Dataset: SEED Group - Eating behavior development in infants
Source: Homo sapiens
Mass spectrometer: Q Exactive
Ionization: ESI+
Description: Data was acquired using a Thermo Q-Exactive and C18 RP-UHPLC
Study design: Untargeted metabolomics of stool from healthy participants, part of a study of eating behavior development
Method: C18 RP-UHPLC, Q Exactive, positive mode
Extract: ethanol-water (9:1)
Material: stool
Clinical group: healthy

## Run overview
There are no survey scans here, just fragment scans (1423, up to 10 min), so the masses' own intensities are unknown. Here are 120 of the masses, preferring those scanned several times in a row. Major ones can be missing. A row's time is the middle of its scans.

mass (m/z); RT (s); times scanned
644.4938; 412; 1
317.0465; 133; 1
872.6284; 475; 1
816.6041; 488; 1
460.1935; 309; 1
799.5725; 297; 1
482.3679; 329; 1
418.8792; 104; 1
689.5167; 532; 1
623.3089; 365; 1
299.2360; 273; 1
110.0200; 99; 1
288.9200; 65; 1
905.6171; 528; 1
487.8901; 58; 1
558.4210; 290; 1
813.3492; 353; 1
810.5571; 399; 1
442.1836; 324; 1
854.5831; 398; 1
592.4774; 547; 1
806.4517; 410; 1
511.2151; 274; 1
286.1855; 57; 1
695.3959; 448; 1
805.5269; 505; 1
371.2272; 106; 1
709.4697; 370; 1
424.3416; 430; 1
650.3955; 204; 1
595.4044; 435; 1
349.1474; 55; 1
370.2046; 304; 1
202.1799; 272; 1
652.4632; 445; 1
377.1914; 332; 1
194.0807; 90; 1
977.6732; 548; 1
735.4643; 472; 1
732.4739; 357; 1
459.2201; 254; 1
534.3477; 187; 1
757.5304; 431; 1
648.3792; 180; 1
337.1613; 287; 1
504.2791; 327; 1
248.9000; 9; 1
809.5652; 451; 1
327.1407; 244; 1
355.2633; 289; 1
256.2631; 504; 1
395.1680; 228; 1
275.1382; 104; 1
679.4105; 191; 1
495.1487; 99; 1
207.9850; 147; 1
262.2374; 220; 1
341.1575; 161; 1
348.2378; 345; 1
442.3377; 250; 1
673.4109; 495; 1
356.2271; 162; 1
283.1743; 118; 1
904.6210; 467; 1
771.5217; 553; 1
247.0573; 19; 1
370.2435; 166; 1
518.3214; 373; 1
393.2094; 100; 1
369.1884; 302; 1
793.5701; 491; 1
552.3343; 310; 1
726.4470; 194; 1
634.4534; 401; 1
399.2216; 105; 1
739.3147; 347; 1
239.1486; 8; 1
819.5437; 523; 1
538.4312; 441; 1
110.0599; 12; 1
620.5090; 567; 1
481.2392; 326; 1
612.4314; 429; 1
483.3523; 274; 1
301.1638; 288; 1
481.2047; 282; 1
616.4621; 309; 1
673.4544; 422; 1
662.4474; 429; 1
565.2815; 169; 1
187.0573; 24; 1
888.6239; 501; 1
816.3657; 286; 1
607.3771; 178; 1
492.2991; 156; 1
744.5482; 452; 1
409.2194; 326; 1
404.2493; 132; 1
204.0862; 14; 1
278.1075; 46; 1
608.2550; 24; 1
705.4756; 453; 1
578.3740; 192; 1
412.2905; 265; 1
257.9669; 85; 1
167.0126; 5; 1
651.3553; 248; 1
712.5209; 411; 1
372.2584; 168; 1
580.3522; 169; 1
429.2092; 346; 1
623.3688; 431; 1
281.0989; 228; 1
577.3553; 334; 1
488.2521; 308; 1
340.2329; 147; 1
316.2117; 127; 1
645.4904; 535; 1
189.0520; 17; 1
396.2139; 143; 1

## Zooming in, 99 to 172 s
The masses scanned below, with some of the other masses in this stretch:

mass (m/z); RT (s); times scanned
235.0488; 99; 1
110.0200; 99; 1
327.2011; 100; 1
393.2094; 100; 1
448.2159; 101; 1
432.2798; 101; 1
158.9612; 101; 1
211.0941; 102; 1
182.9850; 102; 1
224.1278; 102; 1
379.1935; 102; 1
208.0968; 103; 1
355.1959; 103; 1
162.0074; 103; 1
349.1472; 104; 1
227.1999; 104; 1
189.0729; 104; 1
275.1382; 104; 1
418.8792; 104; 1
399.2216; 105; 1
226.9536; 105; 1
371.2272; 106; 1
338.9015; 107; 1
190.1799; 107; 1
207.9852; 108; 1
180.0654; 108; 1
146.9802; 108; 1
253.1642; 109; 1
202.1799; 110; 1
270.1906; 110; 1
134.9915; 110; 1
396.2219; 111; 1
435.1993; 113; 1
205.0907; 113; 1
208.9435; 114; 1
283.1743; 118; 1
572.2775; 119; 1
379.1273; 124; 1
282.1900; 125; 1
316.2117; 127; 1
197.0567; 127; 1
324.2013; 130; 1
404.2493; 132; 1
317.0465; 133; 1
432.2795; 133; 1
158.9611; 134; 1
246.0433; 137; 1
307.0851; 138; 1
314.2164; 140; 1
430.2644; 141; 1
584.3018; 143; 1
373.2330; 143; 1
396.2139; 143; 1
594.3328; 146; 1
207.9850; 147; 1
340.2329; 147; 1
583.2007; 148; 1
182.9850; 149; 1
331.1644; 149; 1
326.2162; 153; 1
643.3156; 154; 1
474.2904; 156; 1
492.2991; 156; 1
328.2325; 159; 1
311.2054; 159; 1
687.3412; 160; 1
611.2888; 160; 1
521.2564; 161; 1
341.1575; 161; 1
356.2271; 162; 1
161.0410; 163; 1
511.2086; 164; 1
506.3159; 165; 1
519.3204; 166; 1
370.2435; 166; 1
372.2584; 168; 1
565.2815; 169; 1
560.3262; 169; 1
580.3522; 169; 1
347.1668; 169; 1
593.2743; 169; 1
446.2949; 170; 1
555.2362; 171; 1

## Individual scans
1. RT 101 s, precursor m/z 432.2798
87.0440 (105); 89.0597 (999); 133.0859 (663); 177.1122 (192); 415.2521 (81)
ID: Likely Nonaethylene glycol, OCCOCCOCCOCCOCCOCCOCCOCCOCCO (C18H38O10, [M+NH4]+). Confidence 0.87. Class: Organooxygen compounds.
Structure candidates for C18H38O10 [M+NH4]+, most likely first:
Nonaethylene glycol, OCCOCCOCCOCCOCCOCCOCCOCCOCCO: 0.87
other: 0.13
Assigned peaks:
87.0440 C4H7O2+
89.0597 C4H9O2+ (piece *CCOCCO)
177.1122 C8H17O4+ (piece *CCOCCOCCOCCO)
415.2521 C18H39O10+ (loss of NH3)

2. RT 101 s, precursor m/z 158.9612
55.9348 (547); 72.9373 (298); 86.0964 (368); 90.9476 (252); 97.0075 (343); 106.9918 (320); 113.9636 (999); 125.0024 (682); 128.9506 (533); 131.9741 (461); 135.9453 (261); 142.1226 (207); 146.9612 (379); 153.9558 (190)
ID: Reads as inorganic or metal-containing ion. Confidence 0.80.

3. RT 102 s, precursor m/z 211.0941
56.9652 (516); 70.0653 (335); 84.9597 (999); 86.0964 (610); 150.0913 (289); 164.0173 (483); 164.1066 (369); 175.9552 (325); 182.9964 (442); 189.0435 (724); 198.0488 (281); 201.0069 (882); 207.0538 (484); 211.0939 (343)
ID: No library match. No formula scored well. Small ions: 70.0653 C4H8N+. Commonly read as 70.0653 (proline immonium), though other structures fit.

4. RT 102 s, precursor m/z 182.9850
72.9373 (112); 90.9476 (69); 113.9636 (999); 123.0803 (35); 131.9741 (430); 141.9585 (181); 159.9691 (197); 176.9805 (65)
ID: Reads as inorganic or metal-containing ion. Confidence 0.80.

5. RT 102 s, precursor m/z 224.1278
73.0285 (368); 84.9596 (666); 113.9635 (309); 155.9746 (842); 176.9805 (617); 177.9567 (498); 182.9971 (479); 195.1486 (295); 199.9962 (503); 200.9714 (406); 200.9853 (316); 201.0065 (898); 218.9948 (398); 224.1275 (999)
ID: The ion is C12H18NO3+. This scan alone may not settle the call. Much of the strong signal is not assigned to this ion.

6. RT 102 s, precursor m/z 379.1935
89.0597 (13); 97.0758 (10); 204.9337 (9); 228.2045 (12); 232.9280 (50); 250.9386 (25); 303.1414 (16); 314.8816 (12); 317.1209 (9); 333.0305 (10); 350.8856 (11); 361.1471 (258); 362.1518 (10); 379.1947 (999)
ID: The ion is C15H32NaO9+. Another ion of the same compound would help confirm this.

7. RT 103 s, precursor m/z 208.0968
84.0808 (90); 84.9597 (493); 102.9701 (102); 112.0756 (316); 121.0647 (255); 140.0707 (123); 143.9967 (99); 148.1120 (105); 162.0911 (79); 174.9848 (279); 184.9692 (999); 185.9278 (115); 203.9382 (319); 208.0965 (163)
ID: Best ion formula, uncertain: C11H14NO3+. Much of the strong signal is not assigned to this ion.

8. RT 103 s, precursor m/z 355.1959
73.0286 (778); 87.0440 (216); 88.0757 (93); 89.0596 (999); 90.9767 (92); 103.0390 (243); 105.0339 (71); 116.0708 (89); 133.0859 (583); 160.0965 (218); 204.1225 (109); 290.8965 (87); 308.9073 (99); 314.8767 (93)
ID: Ion C15H31O9+, likely [M+H]+ of C15H30O9; structure open. This scan alone may not settle the call. Confidence 0.83.
Structure candidates for C15H30O9 [M+H]+, most likely first:
O=COCCOCCOCCOCCOCCOCCOCCO (in silico): 0.16
other: 0.84
Assigned peaks:
73.0286 C3H5O2+
87.0440 C4H7O2+
89.0596 C4H9O2+
103.0390 C4H7O3+
105.0339 C7H5O+

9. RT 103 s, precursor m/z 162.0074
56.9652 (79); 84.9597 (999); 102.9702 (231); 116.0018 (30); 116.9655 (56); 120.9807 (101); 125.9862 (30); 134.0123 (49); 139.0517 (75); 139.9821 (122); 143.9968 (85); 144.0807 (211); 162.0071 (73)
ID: Reads as metal adduct ion. Confidence 0.64.

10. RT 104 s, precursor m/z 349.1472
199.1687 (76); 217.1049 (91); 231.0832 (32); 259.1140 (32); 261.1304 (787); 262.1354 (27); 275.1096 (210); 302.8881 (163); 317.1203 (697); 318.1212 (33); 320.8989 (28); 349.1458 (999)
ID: Ion C13H26NaO9+, likely [M+Na]+ of C13H26O9; structure open. This scan alone may not settle the call. Confidence 0.72.
Assigned peaks:
217.1049 C8H18NaO5+
231.0832 C8H16NaO6+
261.1304 C10H22NaO6+ (loss of C3H4O3)
275.1096 C10H20NaO7+ (loss of C3H6O2)
317.1203 C12H22NaO8+ (loss of CH4O)
349.1458 precursor

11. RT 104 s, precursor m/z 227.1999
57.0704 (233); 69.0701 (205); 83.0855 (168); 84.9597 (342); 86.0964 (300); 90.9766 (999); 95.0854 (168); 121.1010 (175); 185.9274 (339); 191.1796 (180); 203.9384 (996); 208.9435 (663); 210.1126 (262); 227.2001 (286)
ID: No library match. No formula scored well. Precursor loses 2 H2O to 191.1796. Small ions: 95.0854 C7H11+, 83.0855 C6H11+, 69.0701 C5H9+, 57.0704 C4H9+.

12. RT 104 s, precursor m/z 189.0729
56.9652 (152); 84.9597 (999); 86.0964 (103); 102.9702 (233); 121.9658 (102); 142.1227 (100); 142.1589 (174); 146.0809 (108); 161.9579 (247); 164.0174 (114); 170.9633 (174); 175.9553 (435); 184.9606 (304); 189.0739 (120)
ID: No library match. No formula scored well.

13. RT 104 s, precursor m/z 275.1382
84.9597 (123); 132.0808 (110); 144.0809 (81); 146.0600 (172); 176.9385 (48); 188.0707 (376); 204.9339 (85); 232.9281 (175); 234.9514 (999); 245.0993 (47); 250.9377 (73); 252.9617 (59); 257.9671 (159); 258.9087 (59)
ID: Best ion formula, uncertain: C15H19N2O3+. This scan alone may not settle the call. Much of the strong signal is not assigned to this ion.

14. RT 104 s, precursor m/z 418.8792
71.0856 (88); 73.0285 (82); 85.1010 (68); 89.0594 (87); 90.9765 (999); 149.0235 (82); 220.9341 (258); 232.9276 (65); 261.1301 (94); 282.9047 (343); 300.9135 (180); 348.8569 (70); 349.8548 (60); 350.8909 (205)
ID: Reads as inorganic or metal-containing ion. Confidence 0.80.

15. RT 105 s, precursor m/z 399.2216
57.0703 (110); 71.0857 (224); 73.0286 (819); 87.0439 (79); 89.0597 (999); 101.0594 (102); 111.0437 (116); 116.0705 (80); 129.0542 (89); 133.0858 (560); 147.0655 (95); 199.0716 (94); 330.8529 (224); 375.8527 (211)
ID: Best ion formula, uncertain: C17H35O10+. Confidence 0.63.
Structure candidates for C17H34O10 [M+H]+, most likely first:
O=C(O)CCOCCOCCOCCOCCOCCOCCOCCO: 0.36
other: 0.64
Assigned peaks:
57.0703 C4H9+
71.0857 C5H11+
73.0286 C3H5O2+
87.0439 C4H7O2+
89.0597 C4H9O2+
101.0594 C5H9O2+
111.0437 C6H7O2+
129.0542 C6H9O3+
147.0655 C6H11O4+

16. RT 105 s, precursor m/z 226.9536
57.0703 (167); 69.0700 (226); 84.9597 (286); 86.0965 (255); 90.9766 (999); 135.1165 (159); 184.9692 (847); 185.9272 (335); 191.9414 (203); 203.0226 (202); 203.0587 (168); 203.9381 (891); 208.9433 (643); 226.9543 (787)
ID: Reads as salt cluster ion. Confidence 0.80.

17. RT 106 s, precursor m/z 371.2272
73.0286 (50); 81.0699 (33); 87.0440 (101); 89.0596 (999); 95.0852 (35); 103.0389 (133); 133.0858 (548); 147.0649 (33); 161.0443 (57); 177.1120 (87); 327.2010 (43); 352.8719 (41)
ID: Likely Octaethylene glycol, OCCOCCOCCOCCOCCOCCOCCOCCO (C16H34O9, [M+H]+). Confidence 0.89. Class: Organooxygen compounds.
Structure candidates for C16H34O9 [M+H]+, most likely first:
Octaethylene glycol, OCCOCCOCCOCCOCCOCCOCCOCCO: 0.89
other: 0.11
Assigned peaks:
73.0286 C3H5O2+
87.0440 C4H7O2+
89.0596 C4H9O2+ (piece *CCOCCO)
103.0389 C4H7O3+
161.0443 C6H9O5+
177.1120 C8H17O4+ (piece *CCOCCOCCOCCO)
327.2010 C14H31O8+ (loss of C2H4O)

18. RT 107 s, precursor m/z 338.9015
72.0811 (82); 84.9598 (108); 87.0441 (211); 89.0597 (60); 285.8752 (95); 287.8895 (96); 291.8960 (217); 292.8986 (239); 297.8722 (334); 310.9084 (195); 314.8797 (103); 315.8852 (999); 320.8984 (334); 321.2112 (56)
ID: Reads as inorganic or metal-containing ion. Confidence 0.80.

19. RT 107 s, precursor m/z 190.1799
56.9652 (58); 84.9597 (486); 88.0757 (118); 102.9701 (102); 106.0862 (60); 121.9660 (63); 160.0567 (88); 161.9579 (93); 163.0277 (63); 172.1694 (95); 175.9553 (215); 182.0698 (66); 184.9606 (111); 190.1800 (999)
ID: Best ion formula, uncertain: C10H24NO2+.

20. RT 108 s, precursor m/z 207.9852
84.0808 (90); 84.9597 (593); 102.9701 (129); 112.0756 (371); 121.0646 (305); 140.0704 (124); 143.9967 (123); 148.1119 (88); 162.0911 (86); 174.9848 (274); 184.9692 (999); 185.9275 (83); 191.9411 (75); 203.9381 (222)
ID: Reads as calcium adduct ion (CaC6H6N3OS+). Confidence 0.63.

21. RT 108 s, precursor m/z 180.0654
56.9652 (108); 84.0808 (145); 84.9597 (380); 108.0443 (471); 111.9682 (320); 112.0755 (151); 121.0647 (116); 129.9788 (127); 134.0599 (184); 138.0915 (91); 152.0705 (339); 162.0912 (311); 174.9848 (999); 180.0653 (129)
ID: Best ion formula, uncertain: C9H10NO3+.

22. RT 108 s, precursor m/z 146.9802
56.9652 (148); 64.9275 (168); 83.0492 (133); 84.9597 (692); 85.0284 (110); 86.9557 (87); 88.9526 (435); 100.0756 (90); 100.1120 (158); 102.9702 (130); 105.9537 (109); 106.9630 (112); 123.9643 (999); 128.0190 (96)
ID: Reads as inorganic or metal-containing ion. This scan alone may not settle the call. Confidence 0.78.

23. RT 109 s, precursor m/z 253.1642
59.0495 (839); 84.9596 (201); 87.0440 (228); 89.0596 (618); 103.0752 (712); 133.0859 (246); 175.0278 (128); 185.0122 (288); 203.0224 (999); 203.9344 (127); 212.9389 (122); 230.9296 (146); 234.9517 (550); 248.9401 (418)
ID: The ion is C11H25O6+. Much of the strong signal is not assigned to this ion.

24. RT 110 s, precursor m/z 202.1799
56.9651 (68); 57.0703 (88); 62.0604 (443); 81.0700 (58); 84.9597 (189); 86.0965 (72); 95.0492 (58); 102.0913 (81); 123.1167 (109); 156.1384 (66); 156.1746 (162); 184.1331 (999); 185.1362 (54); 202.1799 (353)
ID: Ion C11H24NO2+, likely [M+H]+ of C11H23NO2; structure open.

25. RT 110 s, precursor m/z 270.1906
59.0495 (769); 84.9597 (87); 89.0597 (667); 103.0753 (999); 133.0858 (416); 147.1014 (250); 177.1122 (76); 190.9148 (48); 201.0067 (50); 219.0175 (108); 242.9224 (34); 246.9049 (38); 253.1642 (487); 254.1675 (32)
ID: C11H24O6, seen as [M+NH4]+; assigned to 2,5,8,11,14-Pentaoxahexadecan-16-ol, COCCOCCOCCOCCOCCO. Confidence 0.91.
Structure candidates for C11H24O6 [M+NH4]+, most likely first:
2,5,8,11,14-Pentaoxahexadecan-16-ol, COCCOCCOCCOCCOCCO: 0.91
other: 0.09
Assigned peaks:
59.0495 C3H7O+
89.0597 C4H9O2+
103.0753 C5H11O2+ (piece *CCOCCOC)
147.1014 C7H15O3+ (piece *CCOCCOCCOC)
177.1122 C8H17O4+
253.1642 C11H25O6+ (loss of NH3)

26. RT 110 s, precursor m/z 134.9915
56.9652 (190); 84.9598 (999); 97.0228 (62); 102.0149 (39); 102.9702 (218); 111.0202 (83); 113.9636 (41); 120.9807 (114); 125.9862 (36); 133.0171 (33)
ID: Reads as inorganic or metal-containing ion. This scan alone may not settle the call. Confidence 0.78.

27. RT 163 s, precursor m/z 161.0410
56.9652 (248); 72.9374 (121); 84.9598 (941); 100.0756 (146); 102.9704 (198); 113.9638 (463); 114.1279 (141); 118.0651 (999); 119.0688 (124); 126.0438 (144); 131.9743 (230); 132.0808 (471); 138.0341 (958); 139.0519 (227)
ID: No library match. No formula scored well.

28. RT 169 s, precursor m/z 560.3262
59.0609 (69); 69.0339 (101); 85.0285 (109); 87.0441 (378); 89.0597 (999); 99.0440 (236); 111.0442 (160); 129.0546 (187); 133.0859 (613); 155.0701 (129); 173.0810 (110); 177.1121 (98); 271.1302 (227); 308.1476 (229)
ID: Ion C24H50NO13+, likely [M+NH4]+ of C24H46O13; structure open. Confidence 0.87.
Assigned peaks:
69.0339 C4H5O+
85.0285 C4H5O2+
87.0441 C4H7O2+
89.0597 C4H9O2+
99.0440 C5H7O2+
111.0442 C6H7O2+
129.0546 C6H9O3+
155.0701 C8H11O3+
173.0810 C8H13O4+
177.1121 C8H17O4+

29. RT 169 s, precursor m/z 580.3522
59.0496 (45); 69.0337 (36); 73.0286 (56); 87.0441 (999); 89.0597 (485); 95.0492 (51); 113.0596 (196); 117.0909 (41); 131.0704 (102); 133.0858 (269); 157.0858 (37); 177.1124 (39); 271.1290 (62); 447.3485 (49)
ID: Best ion formula, uncertain: C24H54NO14+. Confidence 0.66. Class: Organooxygen compounds.
Structure candidates for C24H50O14 [M+NH4]+, most likely first:
OCCOCCOCCOCCOCCOCCOCCOCCOCCOCCOCCOCCOO: 0.20
OCCOCCOCCOCCOCCOCCOOCCOCCOCCOCCOCCOCCO: 0.04
other: 0.76
Assigned peaks:
59.0496 C3H7O+
73.0286 C3H5O2+
87.0441 C4H7O2+
89.0597 C4H9O2+
95.0492 C6H7O+
113.0596 C6H9O2+
117.0909 C6H13O2+
131.0704 C6H11O3+

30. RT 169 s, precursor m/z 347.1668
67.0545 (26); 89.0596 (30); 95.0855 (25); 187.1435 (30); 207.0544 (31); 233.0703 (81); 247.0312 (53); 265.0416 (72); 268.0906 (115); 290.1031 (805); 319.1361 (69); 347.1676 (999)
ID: The ion is C14H28NaO8+. Another ion of the same compound would help confirm this.

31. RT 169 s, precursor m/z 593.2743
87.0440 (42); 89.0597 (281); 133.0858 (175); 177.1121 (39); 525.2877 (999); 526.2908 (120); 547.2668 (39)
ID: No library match. No formula scored well. Small ions: 89.0597 C4H9O2+. Commonly read as 89.0597 (polyethylene glycol unit), though other structures fit.

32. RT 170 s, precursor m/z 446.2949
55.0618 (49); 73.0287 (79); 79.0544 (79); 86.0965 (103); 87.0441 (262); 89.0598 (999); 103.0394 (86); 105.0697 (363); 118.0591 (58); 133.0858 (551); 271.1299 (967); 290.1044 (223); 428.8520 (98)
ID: Best ion formula, uncertain: C19H44NO10+. Confidence 0.59.
Structure candidates for C19H40O10 [M+NH4]+, most likely first:
OCCOCCOCCOCCOCCCOCCOCCOCCOCCO (in silico): 0.08
nonaethylene glycol monomethyl ether, COCCOCCOCCOCCOCCOCCOCCOCCOCCO: 0.07
other: 0.85
Assigned peaks:
73.0287 C3H5O2+
79.0544 C6H7+
87.0441 C4H7O2+
89.0598 C4H9O2+
103.0394 C4H7O3+
105.0697 C8H9+

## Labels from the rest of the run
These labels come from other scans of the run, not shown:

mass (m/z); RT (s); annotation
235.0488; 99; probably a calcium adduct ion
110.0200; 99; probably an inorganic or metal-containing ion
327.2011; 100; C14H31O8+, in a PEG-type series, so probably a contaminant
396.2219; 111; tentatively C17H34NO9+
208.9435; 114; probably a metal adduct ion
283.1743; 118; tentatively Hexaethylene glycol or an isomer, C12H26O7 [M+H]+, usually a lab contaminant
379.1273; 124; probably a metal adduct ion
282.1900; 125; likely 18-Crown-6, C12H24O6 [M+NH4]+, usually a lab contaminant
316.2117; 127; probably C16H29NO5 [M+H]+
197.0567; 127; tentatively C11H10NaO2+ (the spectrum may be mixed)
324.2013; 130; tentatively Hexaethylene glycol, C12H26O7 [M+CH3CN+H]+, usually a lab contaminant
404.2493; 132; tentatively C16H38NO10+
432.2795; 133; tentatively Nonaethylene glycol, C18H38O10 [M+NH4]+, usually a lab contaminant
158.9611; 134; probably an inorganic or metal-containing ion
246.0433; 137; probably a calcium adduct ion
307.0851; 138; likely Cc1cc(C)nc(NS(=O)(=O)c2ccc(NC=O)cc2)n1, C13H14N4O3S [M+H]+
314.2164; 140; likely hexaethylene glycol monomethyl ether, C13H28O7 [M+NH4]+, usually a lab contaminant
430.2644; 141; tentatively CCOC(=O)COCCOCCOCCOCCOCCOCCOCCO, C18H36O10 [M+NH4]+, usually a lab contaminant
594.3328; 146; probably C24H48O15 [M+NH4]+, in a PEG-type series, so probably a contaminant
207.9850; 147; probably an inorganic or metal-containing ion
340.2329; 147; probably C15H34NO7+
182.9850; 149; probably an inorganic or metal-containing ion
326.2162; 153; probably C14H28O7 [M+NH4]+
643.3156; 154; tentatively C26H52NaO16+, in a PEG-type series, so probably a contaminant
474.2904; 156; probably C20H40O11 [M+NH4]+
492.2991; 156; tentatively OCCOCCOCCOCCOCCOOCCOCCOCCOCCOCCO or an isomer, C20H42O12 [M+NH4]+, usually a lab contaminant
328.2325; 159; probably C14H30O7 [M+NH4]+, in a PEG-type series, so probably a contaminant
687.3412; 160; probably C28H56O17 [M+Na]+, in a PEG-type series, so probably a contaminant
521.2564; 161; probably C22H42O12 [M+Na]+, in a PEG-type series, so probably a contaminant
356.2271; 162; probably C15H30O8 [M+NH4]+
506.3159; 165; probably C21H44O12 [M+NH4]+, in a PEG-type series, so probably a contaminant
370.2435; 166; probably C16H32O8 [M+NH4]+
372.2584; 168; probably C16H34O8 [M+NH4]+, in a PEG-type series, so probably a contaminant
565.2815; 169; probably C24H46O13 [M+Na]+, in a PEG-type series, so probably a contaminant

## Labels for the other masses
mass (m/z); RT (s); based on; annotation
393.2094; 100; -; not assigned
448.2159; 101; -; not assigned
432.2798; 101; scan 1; likely Nonaethylene glycol, C18H38O10 [M+NH4]+, usually a lab contaminant
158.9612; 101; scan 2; probably an inorganic or metal-containing ion
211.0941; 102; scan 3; not assigned
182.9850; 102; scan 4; probably an inorganic or metal-containing ion
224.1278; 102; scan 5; probably C12H18NO3+ (the spectrum may be mixed)
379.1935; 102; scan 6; probably C15H32NaO9+
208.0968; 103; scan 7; tentatively C11H14NO3+ (the spectrum may be mixed)
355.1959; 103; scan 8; probably C15H30O9 [M+H]+
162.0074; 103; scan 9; probably a metal adduct ion
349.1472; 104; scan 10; probably C13H26O9 [M+Na]+
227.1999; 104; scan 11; not assigned
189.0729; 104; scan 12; not assigned
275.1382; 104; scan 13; tentatively C15H19N2O3+ (the spectrum may be mixed)
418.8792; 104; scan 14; probably an inorganic or metal-containing ion
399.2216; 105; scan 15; tentatively C17H35O10+
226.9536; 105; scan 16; probably a salt cluster ion
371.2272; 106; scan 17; likely Octaethylene glycol, C16H34O9 [M+H]+, usually a lab contaminant
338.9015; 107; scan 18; probably an inorganic or metal-containing ion
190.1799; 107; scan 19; tentatively C10H24NO2+
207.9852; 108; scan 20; probably a calcium adduct ion
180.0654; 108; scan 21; tentatively C9H10NO3+
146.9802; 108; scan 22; probably an inorganic or metal-containing ion
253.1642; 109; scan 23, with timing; probably [M+H]+ of the molecule that gives 270.1906 (2,5,8,11,14-Pentaoxahexadecan-16-ol), usually a lab contaminant
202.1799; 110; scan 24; probably C11H23NO2 [M+H]+
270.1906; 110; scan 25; 2,5,8,11,14-Pentaoxahexadecan-16-ol, C11H24O6 [M+NH4]+, usually a lab contaminant
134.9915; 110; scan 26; probably an inorganic or metal-containing ion
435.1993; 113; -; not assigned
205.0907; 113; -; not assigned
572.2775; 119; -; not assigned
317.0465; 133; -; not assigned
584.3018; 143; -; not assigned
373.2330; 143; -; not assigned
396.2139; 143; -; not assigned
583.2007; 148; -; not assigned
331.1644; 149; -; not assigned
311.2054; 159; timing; probably [M+H]+ of the molecule that gives 328.2325 (C14H30O7), in a PEG-type series, so probably a contaminant
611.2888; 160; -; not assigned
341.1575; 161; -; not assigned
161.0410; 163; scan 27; not assigned
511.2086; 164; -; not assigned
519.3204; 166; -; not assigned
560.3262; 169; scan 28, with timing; probably [M+NH4]+ of the molecule that gives 565.2815 (C24H46O13), in a PEG-type series, so probably a contaminant
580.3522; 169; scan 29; tentatively C24H54NO14+
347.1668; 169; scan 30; probably C14H28NaO8+
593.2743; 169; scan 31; not assigned
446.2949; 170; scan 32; tentatively C19H44NO10+, in a PEG-type series, so probably a contaminant
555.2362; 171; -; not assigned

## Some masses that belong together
- At 110 s, 2 masses probably come from one molecule, 2,5,8,11,14-Pentaoxahexadecan-16-ol (C11H24O6), usually a lab contaminant: 270.1906 [M+NH4]+ and 253.1642 [M+H]+.
- At 159 s, 2 masses probably come from one molecule, C14H30O7, in a PEG-type series, so probably a contaminant: 328.2325 [M+NH4]+ and 311.2054 [M+H]+.
- At 169 s, 2 masses probably come from one molecule, C24H46O13, in a PEG-type series, so probably a contaminant: 565.2815 [M+Na]+ and 560.3262 [M+NH4]+.